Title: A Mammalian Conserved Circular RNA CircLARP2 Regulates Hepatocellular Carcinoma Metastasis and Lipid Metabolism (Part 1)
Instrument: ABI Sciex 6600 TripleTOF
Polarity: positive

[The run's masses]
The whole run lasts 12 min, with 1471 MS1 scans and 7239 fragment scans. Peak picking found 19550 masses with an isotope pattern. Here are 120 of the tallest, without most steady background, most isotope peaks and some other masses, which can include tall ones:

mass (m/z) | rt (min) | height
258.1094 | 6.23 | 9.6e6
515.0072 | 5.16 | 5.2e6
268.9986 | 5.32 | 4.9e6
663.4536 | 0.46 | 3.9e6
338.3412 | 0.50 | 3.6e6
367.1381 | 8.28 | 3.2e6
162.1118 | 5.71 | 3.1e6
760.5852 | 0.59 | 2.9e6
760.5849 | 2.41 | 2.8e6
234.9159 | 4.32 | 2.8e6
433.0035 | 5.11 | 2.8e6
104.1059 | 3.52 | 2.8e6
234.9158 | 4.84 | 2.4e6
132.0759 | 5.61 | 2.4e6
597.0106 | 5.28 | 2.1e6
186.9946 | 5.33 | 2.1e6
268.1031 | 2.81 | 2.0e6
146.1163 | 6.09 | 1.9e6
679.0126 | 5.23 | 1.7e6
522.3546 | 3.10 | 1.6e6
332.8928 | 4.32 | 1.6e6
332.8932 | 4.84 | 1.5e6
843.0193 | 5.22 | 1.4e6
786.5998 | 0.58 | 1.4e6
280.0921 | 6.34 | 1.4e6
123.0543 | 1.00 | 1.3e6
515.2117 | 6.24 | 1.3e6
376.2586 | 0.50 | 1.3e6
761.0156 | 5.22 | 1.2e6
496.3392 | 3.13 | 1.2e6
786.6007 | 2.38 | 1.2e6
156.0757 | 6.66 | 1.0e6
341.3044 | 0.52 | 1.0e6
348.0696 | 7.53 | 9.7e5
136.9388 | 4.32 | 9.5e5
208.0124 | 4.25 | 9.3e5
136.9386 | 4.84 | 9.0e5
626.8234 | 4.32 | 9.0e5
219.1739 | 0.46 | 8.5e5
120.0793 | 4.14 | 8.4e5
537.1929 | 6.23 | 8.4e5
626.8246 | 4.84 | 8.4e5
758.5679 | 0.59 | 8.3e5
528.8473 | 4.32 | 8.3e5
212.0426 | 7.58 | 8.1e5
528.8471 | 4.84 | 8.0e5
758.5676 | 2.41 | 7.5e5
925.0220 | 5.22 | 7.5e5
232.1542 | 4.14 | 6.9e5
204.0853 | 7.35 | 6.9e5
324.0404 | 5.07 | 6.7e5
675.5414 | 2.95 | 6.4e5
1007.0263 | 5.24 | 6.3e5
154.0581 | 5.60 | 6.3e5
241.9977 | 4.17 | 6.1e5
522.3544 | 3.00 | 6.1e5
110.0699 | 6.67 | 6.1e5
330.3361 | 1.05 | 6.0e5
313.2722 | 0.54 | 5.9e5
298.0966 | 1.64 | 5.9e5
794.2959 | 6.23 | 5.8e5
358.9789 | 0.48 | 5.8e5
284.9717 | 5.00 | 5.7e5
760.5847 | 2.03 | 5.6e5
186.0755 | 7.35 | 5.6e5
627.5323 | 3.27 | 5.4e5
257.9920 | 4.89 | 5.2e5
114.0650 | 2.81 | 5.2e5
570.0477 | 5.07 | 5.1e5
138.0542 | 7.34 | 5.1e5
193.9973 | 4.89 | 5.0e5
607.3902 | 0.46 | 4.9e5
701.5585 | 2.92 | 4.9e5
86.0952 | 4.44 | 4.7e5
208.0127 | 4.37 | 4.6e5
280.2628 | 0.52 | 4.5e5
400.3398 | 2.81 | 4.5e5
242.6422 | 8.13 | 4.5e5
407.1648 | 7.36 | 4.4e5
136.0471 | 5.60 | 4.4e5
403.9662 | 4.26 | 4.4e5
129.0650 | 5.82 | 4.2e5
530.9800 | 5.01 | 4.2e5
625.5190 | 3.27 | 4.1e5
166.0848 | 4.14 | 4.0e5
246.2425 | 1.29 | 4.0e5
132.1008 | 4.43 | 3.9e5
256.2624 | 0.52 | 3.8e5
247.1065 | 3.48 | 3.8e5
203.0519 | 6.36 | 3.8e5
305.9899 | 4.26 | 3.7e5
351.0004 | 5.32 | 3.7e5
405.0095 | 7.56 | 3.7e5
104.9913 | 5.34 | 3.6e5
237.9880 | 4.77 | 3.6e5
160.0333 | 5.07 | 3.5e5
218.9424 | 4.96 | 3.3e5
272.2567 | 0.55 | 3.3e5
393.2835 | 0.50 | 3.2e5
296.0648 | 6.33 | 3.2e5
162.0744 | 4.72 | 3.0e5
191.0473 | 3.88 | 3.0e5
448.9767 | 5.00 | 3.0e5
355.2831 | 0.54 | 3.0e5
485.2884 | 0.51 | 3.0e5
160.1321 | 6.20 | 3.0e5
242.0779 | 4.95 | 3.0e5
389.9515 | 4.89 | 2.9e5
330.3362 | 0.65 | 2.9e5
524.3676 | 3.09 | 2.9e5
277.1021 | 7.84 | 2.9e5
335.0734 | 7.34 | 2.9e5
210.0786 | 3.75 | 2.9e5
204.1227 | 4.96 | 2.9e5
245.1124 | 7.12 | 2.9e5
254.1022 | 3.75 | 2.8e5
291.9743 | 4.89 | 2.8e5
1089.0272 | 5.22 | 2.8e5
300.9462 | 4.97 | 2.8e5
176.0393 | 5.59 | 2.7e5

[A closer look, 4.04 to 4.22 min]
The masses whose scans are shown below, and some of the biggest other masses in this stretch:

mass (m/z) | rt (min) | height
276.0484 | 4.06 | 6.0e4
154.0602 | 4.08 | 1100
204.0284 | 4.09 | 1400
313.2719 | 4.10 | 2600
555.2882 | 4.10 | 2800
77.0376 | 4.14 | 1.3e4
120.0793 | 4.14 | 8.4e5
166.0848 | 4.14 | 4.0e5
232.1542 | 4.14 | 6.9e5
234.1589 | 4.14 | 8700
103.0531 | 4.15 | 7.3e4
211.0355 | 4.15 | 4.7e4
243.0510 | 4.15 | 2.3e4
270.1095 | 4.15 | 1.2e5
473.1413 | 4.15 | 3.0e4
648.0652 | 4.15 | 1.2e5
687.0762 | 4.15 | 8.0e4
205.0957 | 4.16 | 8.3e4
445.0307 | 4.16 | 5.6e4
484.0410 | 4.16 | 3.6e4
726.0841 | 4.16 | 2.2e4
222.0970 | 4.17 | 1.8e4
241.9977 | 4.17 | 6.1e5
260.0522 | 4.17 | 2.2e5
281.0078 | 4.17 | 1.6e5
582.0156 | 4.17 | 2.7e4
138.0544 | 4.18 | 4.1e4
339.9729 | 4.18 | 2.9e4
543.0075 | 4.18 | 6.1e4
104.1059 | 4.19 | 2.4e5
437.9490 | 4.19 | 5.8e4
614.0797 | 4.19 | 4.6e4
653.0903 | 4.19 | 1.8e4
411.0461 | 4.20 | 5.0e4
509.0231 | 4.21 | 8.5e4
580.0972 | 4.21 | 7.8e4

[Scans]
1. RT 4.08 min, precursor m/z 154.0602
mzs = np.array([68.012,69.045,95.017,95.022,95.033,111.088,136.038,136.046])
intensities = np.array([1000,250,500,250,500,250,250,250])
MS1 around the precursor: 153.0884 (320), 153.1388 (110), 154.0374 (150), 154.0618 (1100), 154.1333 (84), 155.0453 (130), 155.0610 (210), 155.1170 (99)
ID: Tentative composition C6H8N3O2+. Some main peaks are unassigned, so the spectrum may be mixed.

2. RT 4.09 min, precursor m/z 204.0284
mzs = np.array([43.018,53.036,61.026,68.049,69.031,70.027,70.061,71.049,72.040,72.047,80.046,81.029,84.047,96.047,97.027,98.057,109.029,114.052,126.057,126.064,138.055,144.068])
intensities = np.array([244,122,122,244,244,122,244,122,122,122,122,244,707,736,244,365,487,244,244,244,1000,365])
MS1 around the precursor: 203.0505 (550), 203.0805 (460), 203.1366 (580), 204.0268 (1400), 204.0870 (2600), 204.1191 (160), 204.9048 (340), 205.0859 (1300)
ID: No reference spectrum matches. Formula: undetermined. Fragments with one fitting formula: 68.049 C4H6N+, 43.018 C2H3O+. The spectrum may be mixed.

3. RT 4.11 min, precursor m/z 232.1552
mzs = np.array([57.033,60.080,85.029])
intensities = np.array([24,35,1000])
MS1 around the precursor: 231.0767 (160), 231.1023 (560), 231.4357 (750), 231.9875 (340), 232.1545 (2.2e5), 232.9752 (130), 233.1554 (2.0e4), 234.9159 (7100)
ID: The ion is C11H22NO4+. (p = 1.00). Likely class: Fatty Acyls.
Peak formulas, by exact mass:
- m/z 85.029 C4H5O2+

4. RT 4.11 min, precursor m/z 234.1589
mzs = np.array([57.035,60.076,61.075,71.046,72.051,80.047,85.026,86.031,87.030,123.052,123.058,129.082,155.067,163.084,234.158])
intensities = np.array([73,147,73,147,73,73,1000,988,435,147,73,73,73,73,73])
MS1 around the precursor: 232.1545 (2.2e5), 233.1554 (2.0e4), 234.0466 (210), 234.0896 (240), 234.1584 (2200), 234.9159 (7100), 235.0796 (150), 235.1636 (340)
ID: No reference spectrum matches. Formula: undetermined. Fragments with one fitting formula: 61.075 C2H9N2+, 57.035 C3H5O+.

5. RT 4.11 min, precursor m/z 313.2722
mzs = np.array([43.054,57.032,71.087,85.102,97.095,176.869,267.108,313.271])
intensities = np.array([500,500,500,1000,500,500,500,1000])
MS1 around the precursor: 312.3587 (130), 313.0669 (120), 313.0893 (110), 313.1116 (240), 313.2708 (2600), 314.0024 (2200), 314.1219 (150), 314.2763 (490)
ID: Tentative composition C19H37O3+.

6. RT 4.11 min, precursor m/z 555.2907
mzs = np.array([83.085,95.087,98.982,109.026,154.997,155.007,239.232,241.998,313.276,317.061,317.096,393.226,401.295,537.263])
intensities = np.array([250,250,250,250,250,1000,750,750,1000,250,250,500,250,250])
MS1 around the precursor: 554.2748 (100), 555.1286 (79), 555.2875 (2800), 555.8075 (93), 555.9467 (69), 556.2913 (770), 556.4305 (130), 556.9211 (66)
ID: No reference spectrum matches. Formula: undetermined. Fragments with one fitting formula: 95.087 C7H11+, 83.085 C6H11+.

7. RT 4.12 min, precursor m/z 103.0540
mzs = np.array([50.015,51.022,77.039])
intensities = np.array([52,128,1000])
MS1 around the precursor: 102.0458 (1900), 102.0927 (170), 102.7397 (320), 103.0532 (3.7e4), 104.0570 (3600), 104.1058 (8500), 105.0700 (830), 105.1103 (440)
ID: The ion is C8H7+. Possibly formed in the source. (p = 0.99).
Peak formulas, by exact mass:
- m/z 77.039 C6H5+ (loss of C2H2)
- m/z 51.022 C4H3+ (loss of C4H4)

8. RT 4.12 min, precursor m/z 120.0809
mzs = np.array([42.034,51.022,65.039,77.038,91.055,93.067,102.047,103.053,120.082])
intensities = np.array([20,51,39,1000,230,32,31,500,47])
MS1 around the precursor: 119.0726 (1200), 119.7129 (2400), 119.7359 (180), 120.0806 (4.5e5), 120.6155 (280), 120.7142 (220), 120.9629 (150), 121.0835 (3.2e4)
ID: The ion is C8H10N+. A better scan would help confirm this. (p = 0.98).
Peak formulas, by exact mass:
- m/z 120.082 C8H10N+ (precursor)
- m/z 103.053 C8H7+ (loss of NH3)
- m/z 91.055 C7H7+ (loss of CH3N)
- m/z 77.038 C6H5+ (loss of C2H5N)
- m/z 51.022 C4H3+ (loss of C4H7N)

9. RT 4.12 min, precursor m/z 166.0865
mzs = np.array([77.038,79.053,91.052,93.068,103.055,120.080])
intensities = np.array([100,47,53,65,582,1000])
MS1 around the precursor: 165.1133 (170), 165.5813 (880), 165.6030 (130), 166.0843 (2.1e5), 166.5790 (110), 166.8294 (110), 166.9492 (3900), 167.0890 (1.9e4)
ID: Neutral formula C9H11NO2 ([M+H]+); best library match Phenylalanine, SMILES NC(Cc1ccccc1)C(=O)O.
Peak formulas, by exact mass:
- m/z 120.080 C8H10N+ phenylalanine immonium
- m/z 103.055 C8H7+ (loss of CH5NO2)
- m/z 79.053 C6H7+ (loss of C3H5NO2)
- m/z 77.038 C6H5+ phenyl

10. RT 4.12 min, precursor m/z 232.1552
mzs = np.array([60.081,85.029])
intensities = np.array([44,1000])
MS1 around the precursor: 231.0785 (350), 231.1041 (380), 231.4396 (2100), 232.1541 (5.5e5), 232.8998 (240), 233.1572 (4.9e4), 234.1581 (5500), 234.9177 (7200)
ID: The ion is C11H22NO4+. (p = 1.00). Likely class: Fatty Acyls.
Peak formulas, by exact mass:
- m/z 85.029 C4H5O2+
- m/z 60.081 C3H10N+

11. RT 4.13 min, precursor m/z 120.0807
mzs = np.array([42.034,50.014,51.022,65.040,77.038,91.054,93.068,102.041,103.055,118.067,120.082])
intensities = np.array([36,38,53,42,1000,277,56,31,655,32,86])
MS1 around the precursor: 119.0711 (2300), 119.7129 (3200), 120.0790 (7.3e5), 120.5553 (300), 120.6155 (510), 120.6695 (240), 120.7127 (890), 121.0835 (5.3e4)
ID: The ion is C8H10N+. (p = 0.92).
Peak formulas, by exact mass:
- m/z 120.082 C8H10N+ (precursor)
- m/z 103.055 C8H7+ (loss of NH3)
- m/z 91.054 C7H7+ (loss of CH3N)
- m/z 77.038 C6H5+ (loss of C2H5N)
- m/z 51.022 C4H3+ (loss of C4H7N)

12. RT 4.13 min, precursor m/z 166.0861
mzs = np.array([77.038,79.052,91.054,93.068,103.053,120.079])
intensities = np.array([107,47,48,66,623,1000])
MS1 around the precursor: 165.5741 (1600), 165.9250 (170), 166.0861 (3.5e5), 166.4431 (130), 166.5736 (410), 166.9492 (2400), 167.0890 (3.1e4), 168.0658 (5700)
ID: The ion is C9H12NO2+. Another ion of the same compound would help confirm this.

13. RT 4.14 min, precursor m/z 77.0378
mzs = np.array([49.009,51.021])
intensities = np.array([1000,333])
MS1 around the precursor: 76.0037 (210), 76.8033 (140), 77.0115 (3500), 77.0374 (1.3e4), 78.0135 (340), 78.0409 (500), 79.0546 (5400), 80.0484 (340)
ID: Comes out with scan 9, whose fragments include this mass, so it may be a piece broken off in the ion source. From this scan alone: Tentative composition C6H5+. Possibly formed in the source. Some main peaks are unassigned, so the spectrum may be mixed.

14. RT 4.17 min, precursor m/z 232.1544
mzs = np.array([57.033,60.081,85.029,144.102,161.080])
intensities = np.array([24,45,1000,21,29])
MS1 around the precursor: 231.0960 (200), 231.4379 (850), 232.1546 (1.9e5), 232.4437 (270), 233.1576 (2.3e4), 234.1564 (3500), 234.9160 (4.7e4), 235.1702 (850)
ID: The ion is C11H22NO4+. (p = 1.00). Likely class: Fatty Acyls.
Peak formulas, by exact mass:
- m/z 85.029 C4H5O2+
- m/z 60.081 C3H10N+

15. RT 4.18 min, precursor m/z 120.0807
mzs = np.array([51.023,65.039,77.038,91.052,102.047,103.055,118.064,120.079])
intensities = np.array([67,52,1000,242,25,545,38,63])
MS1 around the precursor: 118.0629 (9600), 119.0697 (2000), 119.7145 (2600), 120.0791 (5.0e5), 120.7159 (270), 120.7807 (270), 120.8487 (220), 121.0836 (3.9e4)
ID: The ion is C8H10N+. (p = 1.00).
Peak formulas, by exact mass:
- m/z 103.055 C8H7+ (loss of NH3)
- m/z 77.038 C6H5+ (loss of C2H5N)
- m/z 65.039 C5H5+ (loss of C3H5N)
- m/z 51.023 C4H3+ (loss of C4H7N)

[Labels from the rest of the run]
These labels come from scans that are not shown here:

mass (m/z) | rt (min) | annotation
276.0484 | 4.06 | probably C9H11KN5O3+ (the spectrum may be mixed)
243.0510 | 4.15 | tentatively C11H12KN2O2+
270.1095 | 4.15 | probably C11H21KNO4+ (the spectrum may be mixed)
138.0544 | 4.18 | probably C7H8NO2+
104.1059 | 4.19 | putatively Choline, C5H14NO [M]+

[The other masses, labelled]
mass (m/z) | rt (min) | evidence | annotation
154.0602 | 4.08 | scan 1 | tentatively C6H8N3O2+ (the spectrum may be mixed)
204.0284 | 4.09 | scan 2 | not assigned
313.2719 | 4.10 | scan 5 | tentatively C19H37O3+
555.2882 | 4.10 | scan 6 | not assigned
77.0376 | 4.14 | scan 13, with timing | C6H5+, probably an in-source fragment of the molecule that gives 166.0848 (putatively Phenylalanine)
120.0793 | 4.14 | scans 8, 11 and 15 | probably C8H10N+
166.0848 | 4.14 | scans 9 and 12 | putatively Phenylalanine, C9H11NO2 [M+H]+
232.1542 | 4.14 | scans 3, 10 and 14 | C11H22NO4+
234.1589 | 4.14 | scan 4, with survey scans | probably an isotope peak of 232.1542
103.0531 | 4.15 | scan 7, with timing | C8H7+, probably an in-source fragment of the molecule that gives 166.0848 (putatively Phenylalanine)
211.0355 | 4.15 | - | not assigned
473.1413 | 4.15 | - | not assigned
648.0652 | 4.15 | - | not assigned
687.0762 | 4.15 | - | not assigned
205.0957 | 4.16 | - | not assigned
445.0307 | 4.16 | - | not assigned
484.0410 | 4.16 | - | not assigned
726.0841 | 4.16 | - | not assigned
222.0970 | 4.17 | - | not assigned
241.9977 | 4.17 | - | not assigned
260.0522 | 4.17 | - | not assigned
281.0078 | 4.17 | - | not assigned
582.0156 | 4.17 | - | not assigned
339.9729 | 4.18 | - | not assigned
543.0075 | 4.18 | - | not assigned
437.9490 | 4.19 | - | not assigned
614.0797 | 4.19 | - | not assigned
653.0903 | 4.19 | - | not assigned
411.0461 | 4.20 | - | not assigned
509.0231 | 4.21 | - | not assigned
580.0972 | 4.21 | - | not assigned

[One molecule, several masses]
- At 4.14 min, 3 masses probably come from one molecule, putatively Phenylalanine (C9H11NO2): 166.0848 [M+H]+, 77.0376 fragment and 103.0531 fragment.